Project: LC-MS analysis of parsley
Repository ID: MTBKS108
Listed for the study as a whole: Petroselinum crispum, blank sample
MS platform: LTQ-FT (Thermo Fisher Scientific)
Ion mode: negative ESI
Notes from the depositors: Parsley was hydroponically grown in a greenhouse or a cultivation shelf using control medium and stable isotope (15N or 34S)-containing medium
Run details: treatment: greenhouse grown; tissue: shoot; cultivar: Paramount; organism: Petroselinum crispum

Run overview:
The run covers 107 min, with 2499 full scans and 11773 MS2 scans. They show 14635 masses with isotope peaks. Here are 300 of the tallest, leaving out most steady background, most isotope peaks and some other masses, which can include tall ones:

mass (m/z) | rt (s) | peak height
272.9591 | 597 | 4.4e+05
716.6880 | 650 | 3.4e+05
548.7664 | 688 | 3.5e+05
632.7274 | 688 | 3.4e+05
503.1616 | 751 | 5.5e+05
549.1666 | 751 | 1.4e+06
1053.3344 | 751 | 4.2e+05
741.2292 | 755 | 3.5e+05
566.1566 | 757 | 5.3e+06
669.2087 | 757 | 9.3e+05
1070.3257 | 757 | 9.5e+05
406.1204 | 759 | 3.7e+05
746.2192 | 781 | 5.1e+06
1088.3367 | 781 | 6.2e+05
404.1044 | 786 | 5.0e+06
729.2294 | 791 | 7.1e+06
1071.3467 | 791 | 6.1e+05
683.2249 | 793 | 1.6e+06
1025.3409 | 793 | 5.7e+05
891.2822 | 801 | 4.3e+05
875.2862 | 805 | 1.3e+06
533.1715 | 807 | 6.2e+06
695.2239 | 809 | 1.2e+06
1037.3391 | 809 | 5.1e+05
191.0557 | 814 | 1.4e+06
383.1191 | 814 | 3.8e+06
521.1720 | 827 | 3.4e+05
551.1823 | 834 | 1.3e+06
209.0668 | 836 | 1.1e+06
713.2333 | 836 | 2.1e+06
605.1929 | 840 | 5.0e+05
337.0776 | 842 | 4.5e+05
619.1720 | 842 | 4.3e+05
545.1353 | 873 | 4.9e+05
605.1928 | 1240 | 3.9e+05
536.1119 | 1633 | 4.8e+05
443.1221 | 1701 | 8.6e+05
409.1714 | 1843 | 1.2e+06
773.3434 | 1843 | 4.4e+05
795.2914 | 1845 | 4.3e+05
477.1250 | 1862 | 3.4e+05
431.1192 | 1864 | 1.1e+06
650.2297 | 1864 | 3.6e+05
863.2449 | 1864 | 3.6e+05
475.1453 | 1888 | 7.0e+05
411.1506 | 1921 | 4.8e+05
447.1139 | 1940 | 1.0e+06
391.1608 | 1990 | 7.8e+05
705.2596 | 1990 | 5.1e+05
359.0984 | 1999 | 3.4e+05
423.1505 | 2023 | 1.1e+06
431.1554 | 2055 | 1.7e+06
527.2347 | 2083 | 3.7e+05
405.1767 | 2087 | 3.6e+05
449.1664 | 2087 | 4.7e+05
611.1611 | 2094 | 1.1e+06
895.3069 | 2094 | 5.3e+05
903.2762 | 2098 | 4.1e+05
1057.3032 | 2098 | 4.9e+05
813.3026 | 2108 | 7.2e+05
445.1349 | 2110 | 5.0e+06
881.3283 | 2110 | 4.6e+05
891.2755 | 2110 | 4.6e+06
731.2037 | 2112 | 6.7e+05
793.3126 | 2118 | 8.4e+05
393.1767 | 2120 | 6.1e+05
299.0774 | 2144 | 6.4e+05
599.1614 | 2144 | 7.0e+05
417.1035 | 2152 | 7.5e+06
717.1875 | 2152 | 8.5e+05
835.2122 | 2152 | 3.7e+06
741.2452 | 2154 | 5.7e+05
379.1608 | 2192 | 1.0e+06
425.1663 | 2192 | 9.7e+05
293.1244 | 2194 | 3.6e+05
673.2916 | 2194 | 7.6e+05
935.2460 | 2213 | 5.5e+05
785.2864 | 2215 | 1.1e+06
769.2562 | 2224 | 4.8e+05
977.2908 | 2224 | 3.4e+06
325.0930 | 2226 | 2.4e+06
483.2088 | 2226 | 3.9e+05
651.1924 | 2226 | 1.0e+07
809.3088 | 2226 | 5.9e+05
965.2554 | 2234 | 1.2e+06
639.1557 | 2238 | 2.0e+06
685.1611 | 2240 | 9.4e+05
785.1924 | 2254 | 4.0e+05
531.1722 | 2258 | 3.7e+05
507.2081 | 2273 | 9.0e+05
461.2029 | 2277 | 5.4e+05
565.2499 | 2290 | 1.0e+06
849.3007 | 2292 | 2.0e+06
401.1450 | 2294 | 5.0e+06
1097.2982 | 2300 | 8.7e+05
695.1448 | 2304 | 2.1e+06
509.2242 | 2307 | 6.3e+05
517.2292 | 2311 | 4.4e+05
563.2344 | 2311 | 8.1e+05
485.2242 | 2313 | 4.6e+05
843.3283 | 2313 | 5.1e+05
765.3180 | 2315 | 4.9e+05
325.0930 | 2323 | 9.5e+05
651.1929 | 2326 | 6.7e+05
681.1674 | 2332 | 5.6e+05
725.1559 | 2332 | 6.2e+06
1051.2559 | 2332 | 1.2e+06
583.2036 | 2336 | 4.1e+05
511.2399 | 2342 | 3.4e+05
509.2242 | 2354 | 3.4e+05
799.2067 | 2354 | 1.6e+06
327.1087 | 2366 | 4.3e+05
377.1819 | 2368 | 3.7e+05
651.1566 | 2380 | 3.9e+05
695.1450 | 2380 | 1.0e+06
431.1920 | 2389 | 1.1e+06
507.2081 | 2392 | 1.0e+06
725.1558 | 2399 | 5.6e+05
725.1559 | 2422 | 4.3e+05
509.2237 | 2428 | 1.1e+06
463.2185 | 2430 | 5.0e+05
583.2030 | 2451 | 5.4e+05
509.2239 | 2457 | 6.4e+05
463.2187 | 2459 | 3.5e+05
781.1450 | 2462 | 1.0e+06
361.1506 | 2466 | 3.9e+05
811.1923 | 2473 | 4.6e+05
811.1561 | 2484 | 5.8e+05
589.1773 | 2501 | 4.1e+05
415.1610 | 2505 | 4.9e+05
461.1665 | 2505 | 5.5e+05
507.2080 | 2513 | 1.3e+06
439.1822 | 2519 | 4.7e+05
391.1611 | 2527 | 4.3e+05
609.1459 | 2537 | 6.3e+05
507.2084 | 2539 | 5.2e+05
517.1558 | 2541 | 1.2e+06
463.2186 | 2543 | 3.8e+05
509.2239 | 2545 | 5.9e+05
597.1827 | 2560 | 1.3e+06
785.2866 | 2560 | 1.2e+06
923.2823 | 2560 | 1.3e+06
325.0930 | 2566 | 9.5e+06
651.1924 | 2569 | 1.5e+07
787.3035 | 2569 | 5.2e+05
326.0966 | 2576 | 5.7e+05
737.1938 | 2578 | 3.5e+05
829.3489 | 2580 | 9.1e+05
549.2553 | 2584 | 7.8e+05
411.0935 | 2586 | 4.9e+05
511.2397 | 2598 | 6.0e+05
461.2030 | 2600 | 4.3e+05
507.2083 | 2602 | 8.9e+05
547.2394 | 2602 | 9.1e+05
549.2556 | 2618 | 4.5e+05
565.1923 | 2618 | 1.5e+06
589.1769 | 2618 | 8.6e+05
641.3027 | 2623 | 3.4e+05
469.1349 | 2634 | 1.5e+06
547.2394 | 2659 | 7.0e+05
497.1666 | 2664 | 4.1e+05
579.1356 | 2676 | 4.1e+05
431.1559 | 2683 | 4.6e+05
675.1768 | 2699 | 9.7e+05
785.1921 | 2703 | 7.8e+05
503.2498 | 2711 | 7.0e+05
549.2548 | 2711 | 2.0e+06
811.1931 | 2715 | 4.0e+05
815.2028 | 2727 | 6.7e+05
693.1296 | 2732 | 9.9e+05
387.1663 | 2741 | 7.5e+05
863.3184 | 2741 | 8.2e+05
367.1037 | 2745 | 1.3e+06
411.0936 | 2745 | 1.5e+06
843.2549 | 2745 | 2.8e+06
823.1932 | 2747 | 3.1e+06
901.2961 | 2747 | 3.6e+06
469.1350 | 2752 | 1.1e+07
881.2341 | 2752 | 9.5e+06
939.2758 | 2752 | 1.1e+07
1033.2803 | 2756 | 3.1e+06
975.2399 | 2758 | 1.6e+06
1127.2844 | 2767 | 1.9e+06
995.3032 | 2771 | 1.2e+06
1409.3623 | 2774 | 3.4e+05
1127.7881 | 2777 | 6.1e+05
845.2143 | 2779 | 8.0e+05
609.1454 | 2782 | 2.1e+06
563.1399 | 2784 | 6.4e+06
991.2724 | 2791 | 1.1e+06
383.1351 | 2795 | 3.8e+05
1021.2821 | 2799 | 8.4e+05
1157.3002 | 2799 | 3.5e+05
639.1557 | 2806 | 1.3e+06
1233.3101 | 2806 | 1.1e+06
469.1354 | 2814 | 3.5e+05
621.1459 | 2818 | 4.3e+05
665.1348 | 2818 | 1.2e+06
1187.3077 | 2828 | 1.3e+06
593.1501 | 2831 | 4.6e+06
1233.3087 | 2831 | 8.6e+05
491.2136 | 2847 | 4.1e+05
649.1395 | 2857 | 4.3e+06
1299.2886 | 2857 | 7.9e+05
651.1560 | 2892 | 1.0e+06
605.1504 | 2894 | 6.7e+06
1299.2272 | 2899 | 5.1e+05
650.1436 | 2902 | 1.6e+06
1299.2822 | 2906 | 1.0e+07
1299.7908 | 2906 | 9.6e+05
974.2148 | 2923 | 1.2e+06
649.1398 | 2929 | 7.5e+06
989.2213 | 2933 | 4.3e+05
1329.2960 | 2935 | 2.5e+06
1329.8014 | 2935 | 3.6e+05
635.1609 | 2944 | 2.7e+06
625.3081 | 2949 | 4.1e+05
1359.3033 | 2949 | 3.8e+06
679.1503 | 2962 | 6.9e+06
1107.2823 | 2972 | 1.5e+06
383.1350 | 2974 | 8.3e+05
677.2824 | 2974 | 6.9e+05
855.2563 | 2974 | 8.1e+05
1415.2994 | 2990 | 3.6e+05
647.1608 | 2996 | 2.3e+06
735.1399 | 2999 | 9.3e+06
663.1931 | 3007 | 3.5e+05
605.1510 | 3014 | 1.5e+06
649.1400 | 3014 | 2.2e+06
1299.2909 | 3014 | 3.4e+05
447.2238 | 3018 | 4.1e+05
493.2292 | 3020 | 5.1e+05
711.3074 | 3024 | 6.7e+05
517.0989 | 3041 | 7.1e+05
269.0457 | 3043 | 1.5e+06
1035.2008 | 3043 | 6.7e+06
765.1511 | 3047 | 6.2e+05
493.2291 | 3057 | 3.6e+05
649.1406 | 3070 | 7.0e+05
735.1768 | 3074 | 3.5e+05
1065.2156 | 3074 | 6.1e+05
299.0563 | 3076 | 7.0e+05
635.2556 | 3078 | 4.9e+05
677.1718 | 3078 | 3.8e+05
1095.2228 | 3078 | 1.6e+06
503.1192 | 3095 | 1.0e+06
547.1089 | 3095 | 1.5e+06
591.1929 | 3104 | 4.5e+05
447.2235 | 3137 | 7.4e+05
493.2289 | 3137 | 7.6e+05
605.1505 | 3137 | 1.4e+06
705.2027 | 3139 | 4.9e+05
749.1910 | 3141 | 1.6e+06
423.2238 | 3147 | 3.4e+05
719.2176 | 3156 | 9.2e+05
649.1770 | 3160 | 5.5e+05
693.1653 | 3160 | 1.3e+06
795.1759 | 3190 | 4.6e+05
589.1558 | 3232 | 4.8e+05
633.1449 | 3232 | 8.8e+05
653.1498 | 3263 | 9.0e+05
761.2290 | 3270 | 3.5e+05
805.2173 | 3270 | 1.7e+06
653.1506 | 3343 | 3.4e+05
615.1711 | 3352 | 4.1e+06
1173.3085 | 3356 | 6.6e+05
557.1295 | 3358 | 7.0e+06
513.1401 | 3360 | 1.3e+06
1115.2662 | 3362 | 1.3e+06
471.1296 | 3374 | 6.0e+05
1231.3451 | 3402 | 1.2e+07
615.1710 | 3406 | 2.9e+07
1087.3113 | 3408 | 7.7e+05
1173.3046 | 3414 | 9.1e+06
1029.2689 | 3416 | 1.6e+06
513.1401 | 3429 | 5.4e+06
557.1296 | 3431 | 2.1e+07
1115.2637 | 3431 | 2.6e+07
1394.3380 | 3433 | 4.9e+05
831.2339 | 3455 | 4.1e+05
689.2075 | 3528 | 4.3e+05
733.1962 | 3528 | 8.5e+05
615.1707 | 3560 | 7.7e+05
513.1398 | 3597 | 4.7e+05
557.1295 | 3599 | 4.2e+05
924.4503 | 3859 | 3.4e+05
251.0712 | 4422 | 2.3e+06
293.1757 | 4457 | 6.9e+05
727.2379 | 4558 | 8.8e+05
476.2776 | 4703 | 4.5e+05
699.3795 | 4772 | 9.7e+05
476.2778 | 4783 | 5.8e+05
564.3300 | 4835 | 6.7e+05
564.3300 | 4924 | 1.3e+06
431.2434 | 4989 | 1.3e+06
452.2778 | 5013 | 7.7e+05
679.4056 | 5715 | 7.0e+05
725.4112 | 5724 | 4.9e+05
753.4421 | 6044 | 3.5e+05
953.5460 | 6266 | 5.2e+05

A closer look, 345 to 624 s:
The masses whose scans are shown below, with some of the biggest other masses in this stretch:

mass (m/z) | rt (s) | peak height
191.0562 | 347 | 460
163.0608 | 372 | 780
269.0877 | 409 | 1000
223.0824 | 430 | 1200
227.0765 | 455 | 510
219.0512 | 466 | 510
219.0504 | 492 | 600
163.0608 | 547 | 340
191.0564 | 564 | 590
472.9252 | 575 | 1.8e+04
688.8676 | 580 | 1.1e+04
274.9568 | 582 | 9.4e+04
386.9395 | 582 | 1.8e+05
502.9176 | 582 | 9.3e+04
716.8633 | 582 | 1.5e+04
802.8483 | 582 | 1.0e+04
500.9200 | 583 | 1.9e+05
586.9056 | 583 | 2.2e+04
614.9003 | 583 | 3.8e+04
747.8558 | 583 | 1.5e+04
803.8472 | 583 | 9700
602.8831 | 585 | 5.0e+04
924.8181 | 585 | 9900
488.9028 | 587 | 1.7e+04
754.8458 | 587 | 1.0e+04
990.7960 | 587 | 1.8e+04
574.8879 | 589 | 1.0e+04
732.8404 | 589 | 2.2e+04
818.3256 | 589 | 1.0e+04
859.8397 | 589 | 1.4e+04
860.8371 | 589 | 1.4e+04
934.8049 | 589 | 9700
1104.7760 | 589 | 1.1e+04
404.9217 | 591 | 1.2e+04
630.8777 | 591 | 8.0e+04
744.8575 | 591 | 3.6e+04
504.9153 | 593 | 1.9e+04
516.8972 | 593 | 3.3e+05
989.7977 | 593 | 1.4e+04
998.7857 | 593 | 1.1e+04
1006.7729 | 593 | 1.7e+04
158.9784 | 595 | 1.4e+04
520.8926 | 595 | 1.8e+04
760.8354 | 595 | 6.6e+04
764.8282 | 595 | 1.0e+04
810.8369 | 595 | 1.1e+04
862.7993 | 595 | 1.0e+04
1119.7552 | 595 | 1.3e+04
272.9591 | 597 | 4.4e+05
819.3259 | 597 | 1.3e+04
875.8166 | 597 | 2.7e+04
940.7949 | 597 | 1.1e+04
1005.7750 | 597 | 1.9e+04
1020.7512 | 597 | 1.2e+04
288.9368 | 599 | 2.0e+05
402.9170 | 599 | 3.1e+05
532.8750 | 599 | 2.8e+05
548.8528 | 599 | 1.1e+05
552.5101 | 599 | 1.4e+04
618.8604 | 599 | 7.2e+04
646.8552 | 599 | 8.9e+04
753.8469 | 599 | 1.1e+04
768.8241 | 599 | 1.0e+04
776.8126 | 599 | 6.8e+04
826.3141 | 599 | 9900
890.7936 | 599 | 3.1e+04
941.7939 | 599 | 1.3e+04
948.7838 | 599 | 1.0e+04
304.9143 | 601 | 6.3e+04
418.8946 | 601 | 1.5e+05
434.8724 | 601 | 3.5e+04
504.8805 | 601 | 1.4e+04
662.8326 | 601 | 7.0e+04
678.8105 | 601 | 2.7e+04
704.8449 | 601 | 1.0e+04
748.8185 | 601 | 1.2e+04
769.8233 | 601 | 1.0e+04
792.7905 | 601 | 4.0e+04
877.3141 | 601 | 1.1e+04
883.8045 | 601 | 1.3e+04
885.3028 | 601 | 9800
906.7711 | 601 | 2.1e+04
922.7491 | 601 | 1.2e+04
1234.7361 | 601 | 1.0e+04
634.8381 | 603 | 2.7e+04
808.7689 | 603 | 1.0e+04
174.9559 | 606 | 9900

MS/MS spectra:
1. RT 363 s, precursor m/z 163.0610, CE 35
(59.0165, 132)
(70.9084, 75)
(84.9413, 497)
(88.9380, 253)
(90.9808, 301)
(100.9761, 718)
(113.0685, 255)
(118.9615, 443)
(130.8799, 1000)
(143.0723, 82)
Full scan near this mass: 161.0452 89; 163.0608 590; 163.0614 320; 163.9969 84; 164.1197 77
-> Best ion formula, uncertain: C6H11O5-. Much of the strong signal is not assigned to this ion.

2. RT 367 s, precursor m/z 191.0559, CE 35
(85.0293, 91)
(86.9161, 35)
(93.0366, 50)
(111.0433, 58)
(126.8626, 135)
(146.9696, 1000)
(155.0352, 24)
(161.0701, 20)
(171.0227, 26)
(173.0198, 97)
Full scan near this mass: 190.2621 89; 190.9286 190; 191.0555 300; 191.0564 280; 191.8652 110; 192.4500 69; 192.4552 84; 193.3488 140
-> Likely formula C7H12O6 ([M-H]-, ion C7H11O6-). Much of the strong signal is not assigned to this ion. The spectrum may be mixed.

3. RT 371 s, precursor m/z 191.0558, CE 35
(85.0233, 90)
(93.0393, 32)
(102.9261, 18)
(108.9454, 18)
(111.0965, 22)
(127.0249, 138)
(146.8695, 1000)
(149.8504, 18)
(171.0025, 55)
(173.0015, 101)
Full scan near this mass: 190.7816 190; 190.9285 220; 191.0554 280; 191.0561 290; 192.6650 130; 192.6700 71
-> Best ion formula, uncertain: C7H11O6-. A better scan would help confirm this. Much of the strong signal is not assigned to this ion. The spectrum may be mixed.

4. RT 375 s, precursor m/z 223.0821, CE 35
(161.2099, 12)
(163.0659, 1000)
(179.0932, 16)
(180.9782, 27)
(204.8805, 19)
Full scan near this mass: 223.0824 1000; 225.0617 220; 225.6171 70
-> Likely formula C8H16O7 ([M-H]-, ion C8H15O7-). Much of the strong signal is not assigned to this ion.

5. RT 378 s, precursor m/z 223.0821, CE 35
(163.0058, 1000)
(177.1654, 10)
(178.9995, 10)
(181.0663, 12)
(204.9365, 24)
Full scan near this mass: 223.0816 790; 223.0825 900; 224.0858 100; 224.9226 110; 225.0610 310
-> Best ion formula, uncertain: C8H15O7-. This ion alone may not settle the call. Much of the strong signal is not assigned to this ion.

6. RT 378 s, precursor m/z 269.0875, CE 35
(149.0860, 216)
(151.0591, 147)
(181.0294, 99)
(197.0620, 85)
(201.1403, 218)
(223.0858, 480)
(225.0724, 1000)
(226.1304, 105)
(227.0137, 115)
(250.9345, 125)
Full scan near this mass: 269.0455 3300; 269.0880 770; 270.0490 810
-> Best ion formula, uncertain: C9H17O9-. This ion alone may not settle the call. Much of the strong signal is not assigned to this ion. The spectrum may be mixed.

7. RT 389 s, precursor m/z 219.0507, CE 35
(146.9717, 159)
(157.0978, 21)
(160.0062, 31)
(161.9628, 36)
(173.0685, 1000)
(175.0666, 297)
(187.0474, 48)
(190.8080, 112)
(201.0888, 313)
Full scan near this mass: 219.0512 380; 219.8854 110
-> Best ion formula, uncertain: C8H11O7-. A better scan would help confirm this. Much of the strong signal is not assigned to this ion.

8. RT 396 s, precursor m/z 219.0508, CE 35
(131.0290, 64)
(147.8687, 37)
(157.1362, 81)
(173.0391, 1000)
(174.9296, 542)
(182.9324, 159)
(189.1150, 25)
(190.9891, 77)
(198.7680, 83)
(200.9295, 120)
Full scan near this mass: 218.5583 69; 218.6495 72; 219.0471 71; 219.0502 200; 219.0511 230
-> Best ion formula, uncertain: C8H11O7-. A better scan would help confirm this. Much of the strong signal is not assigned to this ion. The spectrum may be mixed.

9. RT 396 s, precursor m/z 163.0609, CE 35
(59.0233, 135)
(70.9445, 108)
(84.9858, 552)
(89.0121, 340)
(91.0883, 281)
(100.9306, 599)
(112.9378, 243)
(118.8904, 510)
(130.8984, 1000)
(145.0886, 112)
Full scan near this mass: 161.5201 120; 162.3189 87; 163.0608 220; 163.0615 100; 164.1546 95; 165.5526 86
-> Best ion formula, uncertain: C6H11O5-. Much of the strong signal is not assigned to this ion.

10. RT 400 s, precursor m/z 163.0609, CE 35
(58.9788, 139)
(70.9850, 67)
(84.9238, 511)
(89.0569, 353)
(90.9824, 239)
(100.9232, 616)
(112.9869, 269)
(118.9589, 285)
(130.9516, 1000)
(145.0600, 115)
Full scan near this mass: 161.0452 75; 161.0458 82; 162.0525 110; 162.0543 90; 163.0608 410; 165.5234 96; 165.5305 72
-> Best ion formula, uncertain: C6H11O5-. Much of the strong signal is not assigned to this ion.

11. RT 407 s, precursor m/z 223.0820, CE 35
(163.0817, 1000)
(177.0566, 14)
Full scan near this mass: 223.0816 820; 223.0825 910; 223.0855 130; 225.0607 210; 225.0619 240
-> Best ion formula, uncertain: C8H15O7-. A better scan would help confirm this. The spectrum may be mixed.

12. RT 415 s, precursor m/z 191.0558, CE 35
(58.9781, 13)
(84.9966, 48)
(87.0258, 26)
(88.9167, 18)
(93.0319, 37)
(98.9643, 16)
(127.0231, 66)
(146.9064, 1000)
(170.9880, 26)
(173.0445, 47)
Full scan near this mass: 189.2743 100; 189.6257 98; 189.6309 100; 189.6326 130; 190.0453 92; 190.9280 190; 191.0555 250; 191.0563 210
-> Best ion formula, uncertain: C7H11O6-. A better scan would help confirm this. Much of the strong signal is not assigned to this ion. The spectrum may be mixed.

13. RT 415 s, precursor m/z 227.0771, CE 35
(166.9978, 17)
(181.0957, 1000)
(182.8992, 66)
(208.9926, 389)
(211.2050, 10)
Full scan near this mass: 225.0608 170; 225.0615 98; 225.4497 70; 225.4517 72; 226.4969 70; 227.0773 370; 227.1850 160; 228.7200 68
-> Best ion formula, uncertain: C7H15O8-. A better scan would help confirm this. Much of the strong signal is not assigned to this ion.

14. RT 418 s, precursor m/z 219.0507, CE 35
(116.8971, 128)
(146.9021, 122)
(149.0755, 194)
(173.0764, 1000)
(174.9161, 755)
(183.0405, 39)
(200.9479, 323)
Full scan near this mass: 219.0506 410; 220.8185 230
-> Best ion formula, uncertain: C8H11O7-. A better scan would help confirm this. Much of the strong signal is not assigned to this ion.

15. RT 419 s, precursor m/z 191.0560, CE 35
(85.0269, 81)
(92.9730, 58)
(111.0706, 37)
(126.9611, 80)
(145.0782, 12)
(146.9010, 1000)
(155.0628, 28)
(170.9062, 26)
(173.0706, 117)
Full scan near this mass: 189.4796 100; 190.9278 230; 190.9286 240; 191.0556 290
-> Best ion formula, uncertain: C7H11O6-. Much of the strong signal is not assigned to this ion. The spectrum may be mixed.

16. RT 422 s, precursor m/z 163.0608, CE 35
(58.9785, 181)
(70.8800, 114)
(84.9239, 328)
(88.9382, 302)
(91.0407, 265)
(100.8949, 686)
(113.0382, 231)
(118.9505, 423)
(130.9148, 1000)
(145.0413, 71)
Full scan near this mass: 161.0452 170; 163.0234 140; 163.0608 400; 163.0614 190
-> Best ion formula, uncertain: C6H11O5-. Much of the strong signal is not assigned to this ion.

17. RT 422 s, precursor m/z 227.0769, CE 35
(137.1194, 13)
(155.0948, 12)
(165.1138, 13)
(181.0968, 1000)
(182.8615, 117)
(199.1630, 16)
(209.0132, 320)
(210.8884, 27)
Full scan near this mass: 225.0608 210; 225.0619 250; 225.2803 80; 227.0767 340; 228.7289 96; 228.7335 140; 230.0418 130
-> Best ion formula, uncertain: C7H15O8-. A better scan would help confirm this. Much of the strong signal is not assigned to this ion.

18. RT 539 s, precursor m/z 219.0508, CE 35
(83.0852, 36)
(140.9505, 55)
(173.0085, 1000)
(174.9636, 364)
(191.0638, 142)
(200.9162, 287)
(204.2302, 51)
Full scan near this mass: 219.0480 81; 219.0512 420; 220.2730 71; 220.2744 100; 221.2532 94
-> Composition C8H11O7-; not identified further.
Assigned peaks:
173.0085 = C6H5O6-

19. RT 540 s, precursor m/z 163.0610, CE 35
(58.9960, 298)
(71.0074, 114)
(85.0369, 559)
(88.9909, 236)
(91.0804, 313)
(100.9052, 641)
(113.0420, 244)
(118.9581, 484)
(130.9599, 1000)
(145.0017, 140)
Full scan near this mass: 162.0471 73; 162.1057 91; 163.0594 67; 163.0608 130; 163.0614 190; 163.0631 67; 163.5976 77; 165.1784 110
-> Best ion formula, uncertain: C6H11O5-. A better scan would help confirm this. Much of the strong signal is not assigned to this ion. The spectrum may be mixed.

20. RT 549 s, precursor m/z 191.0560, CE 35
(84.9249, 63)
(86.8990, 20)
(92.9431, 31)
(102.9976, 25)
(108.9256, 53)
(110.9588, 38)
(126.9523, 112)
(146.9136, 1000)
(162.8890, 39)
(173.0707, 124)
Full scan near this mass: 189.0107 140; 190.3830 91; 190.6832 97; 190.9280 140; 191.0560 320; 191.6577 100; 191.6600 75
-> Best ion formula, uncertain: C7H11O6-. Much of the strong signal is not assigned to this ion. The spectrum may be mixed.

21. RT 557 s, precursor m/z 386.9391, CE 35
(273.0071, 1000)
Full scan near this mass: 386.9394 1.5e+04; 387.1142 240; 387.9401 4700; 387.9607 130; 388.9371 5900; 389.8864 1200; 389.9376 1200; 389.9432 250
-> Likely inorganic or metal-containing ion. A better scan would help confirm this.

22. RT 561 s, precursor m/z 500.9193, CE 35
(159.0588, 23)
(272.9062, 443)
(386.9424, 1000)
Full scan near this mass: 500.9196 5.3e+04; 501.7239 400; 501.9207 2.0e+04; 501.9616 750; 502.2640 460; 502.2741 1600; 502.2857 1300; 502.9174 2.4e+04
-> Likely inorganic or metal-containing ion. A better scan would help confirm this.

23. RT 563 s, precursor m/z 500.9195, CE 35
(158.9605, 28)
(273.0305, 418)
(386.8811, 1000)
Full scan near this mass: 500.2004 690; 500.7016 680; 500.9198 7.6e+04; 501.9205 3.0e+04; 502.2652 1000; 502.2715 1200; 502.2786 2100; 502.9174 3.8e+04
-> Likely inorganic or metal-containing ion. A better scan would help confirm this.

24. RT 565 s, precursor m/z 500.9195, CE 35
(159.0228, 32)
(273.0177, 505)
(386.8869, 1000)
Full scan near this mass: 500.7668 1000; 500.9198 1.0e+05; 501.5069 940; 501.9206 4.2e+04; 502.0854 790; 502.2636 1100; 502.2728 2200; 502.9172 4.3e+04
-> Likely inorganic or metal-containing ion. A better scan would help confirm this.

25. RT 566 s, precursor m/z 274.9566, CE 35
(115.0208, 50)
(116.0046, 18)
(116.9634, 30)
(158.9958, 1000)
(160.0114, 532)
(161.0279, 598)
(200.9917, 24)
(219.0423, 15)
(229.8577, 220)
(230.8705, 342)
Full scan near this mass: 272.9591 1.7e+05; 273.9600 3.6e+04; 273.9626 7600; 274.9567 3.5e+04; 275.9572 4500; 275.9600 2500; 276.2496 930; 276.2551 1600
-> Likely inorganic or metal-containing ion. A better scan would help confirm this.

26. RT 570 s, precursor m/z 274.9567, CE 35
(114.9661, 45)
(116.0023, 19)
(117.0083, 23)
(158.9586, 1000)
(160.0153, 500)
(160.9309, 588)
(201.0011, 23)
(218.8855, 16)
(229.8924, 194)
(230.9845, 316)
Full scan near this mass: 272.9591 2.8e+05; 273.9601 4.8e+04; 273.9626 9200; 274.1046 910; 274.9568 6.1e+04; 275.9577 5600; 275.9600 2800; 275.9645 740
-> Likely inorganic or metal-containing ion.

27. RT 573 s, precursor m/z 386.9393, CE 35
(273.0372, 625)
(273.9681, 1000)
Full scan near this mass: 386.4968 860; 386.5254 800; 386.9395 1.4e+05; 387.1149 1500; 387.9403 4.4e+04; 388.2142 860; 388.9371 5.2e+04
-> Likely inorganic or metal-containing ion. A better scan would help confirm this.

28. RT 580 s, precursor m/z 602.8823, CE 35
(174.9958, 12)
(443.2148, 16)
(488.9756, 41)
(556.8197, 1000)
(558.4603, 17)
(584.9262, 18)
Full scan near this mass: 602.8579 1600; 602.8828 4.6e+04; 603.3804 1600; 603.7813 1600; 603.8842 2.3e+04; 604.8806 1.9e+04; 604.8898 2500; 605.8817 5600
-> Likely inorganic or metal-containing ion.

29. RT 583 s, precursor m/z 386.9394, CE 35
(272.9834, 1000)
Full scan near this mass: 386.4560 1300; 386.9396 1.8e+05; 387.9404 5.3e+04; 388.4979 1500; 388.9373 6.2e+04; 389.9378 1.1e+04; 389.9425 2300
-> Likely inorganic or metal-containing ion. A better scan would help confirm this.

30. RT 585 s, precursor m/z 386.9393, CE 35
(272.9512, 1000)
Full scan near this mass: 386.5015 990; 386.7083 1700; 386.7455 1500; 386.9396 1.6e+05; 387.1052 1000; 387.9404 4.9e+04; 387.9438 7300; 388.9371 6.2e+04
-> Likely inorganic or metal-containing ion. A better scan would help confirm this.

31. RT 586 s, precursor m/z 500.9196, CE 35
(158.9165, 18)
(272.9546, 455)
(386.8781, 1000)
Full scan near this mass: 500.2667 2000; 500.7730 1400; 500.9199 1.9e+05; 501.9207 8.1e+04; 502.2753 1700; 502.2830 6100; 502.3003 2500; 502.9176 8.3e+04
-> Likely inorganic or metal-containing ion. A better scan would help confirm this.

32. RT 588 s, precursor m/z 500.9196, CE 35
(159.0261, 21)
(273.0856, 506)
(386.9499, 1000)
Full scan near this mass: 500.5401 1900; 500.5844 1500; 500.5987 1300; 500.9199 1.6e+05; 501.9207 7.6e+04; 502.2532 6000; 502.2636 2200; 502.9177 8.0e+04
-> Likely inorganic or metal-containing ion. A better scan would help confirm this.

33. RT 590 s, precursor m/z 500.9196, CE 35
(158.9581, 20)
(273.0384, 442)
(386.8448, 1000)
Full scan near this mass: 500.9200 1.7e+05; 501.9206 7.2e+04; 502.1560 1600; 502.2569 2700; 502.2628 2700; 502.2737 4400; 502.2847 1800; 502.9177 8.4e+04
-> Likely inorganic or metal-containing ion. A better scan would help confirm this.

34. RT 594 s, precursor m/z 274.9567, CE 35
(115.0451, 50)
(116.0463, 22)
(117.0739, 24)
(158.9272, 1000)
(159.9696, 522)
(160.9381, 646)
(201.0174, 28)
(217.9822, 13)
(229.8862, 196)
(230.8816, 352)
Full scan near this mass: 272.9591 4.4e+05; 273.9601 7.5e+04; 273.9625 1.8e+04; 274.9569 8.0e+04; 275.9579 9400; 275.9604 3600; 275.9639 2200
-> Likely inorganic or metal-containing ion.

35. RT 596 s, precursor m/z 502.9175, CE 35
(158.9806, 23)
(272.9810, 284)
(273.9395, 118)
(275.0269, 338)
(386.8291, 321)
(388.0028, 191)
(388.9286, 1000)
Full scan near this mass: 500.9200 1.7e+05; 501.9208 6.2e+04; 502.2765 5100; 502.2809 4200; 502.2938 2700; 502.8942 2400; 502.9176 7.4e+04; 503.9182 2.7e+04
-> Likely inorganic or metal-containing ion.

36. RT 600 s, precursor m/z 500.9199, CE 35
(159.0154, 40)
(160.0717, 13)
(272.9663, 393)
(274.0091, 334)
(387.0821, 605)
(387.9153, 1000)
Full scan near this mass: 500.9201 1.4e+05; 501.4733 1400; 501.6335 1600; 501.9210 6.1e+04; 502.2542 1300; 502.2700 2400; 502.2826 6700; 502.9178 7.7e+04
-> Likely inorganic or metal-containing ion. A better scan would help confirm this.

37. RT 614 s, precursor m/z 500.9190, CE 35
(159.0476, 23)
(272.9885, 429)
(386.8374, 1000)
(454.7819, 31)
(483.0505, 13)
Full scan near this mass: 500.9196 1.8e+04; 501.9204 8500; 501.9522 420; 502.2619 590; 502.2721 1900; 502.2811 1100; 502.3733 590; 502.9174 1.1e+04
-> Likely inorganic or metal-containing ion. A better scan would help confirm this.

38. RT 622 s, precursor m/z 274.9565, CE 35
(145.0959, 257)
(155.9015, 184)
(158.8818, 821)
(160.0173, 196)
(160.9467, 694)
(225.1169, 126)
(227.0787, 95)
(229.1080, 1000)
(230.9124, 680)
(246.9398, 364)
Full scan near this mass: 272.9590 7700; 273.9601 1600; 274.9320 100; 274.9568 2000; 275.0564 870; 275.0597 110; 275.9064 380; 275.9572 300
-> Likely inorganic or metal-containing ion. A better scan would help confirm this.

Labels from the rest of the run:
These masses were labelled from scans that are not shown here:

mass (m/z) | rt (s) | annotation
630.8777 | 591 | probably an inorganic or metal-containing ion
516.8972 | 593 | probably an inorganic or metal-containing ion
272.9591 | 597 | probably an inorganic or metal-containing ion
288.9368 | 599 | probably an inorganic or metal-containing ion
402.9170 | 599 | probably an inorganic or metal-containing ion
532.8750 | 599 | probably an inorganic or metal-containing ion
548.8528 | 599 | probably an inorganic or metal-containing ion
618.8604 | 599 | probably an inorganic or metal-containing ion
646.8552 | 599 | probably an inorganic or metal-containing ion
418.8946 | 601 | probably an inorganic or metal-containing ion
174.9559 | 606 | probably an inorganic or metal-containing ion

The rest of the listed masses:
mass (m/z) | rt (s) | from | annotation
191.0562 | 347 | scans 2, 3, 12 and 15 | probably C7H12O6 [M-H]- (the spectrum may be mixed)
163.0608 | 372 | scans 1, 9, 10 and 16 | tentatively C6H11O5- (the spectrum may be mixed)
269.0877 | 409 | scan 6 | tentatively C9H17O9- (the spectrum may be mixed)
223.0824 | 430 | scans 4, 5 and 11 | probably C8H16O7 [M-H]- (the spectrum may be mixed)
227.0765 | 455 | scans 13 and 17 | tentatively C7H15O8- (the spectrum may be mixed)
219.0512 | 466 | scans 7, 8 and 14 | tentatively C8H11O7- (the spectrum may be mixed)
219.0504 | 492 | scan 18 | C8H11O7-
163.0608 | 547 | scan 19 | tentatively C6H11O5- (the spectrum may be mixed)
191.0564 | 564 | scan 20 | tentatively C7H11O6- (the spectrum may be mixed)
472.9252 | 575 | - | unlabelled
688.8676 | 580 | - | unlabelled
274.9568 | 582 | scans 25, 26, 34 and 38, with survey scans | probably an isotope peak of 272.9591
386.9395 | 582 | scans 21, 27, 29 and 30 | probably an inorganic or metal-containing ion
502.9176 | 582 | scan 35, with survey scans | probably an isotope peak of 500.9200
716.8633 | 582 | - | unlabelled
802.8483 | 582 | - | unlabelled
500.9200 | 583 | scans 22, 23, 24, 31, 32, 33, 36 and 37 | probably an inorganic or metal-containing ion
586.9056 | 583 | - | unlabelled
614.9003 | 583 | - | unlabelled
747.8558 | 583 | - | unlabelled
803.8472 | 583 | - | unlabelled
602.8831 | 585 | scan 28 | probably an inorganic or metal-containing ion
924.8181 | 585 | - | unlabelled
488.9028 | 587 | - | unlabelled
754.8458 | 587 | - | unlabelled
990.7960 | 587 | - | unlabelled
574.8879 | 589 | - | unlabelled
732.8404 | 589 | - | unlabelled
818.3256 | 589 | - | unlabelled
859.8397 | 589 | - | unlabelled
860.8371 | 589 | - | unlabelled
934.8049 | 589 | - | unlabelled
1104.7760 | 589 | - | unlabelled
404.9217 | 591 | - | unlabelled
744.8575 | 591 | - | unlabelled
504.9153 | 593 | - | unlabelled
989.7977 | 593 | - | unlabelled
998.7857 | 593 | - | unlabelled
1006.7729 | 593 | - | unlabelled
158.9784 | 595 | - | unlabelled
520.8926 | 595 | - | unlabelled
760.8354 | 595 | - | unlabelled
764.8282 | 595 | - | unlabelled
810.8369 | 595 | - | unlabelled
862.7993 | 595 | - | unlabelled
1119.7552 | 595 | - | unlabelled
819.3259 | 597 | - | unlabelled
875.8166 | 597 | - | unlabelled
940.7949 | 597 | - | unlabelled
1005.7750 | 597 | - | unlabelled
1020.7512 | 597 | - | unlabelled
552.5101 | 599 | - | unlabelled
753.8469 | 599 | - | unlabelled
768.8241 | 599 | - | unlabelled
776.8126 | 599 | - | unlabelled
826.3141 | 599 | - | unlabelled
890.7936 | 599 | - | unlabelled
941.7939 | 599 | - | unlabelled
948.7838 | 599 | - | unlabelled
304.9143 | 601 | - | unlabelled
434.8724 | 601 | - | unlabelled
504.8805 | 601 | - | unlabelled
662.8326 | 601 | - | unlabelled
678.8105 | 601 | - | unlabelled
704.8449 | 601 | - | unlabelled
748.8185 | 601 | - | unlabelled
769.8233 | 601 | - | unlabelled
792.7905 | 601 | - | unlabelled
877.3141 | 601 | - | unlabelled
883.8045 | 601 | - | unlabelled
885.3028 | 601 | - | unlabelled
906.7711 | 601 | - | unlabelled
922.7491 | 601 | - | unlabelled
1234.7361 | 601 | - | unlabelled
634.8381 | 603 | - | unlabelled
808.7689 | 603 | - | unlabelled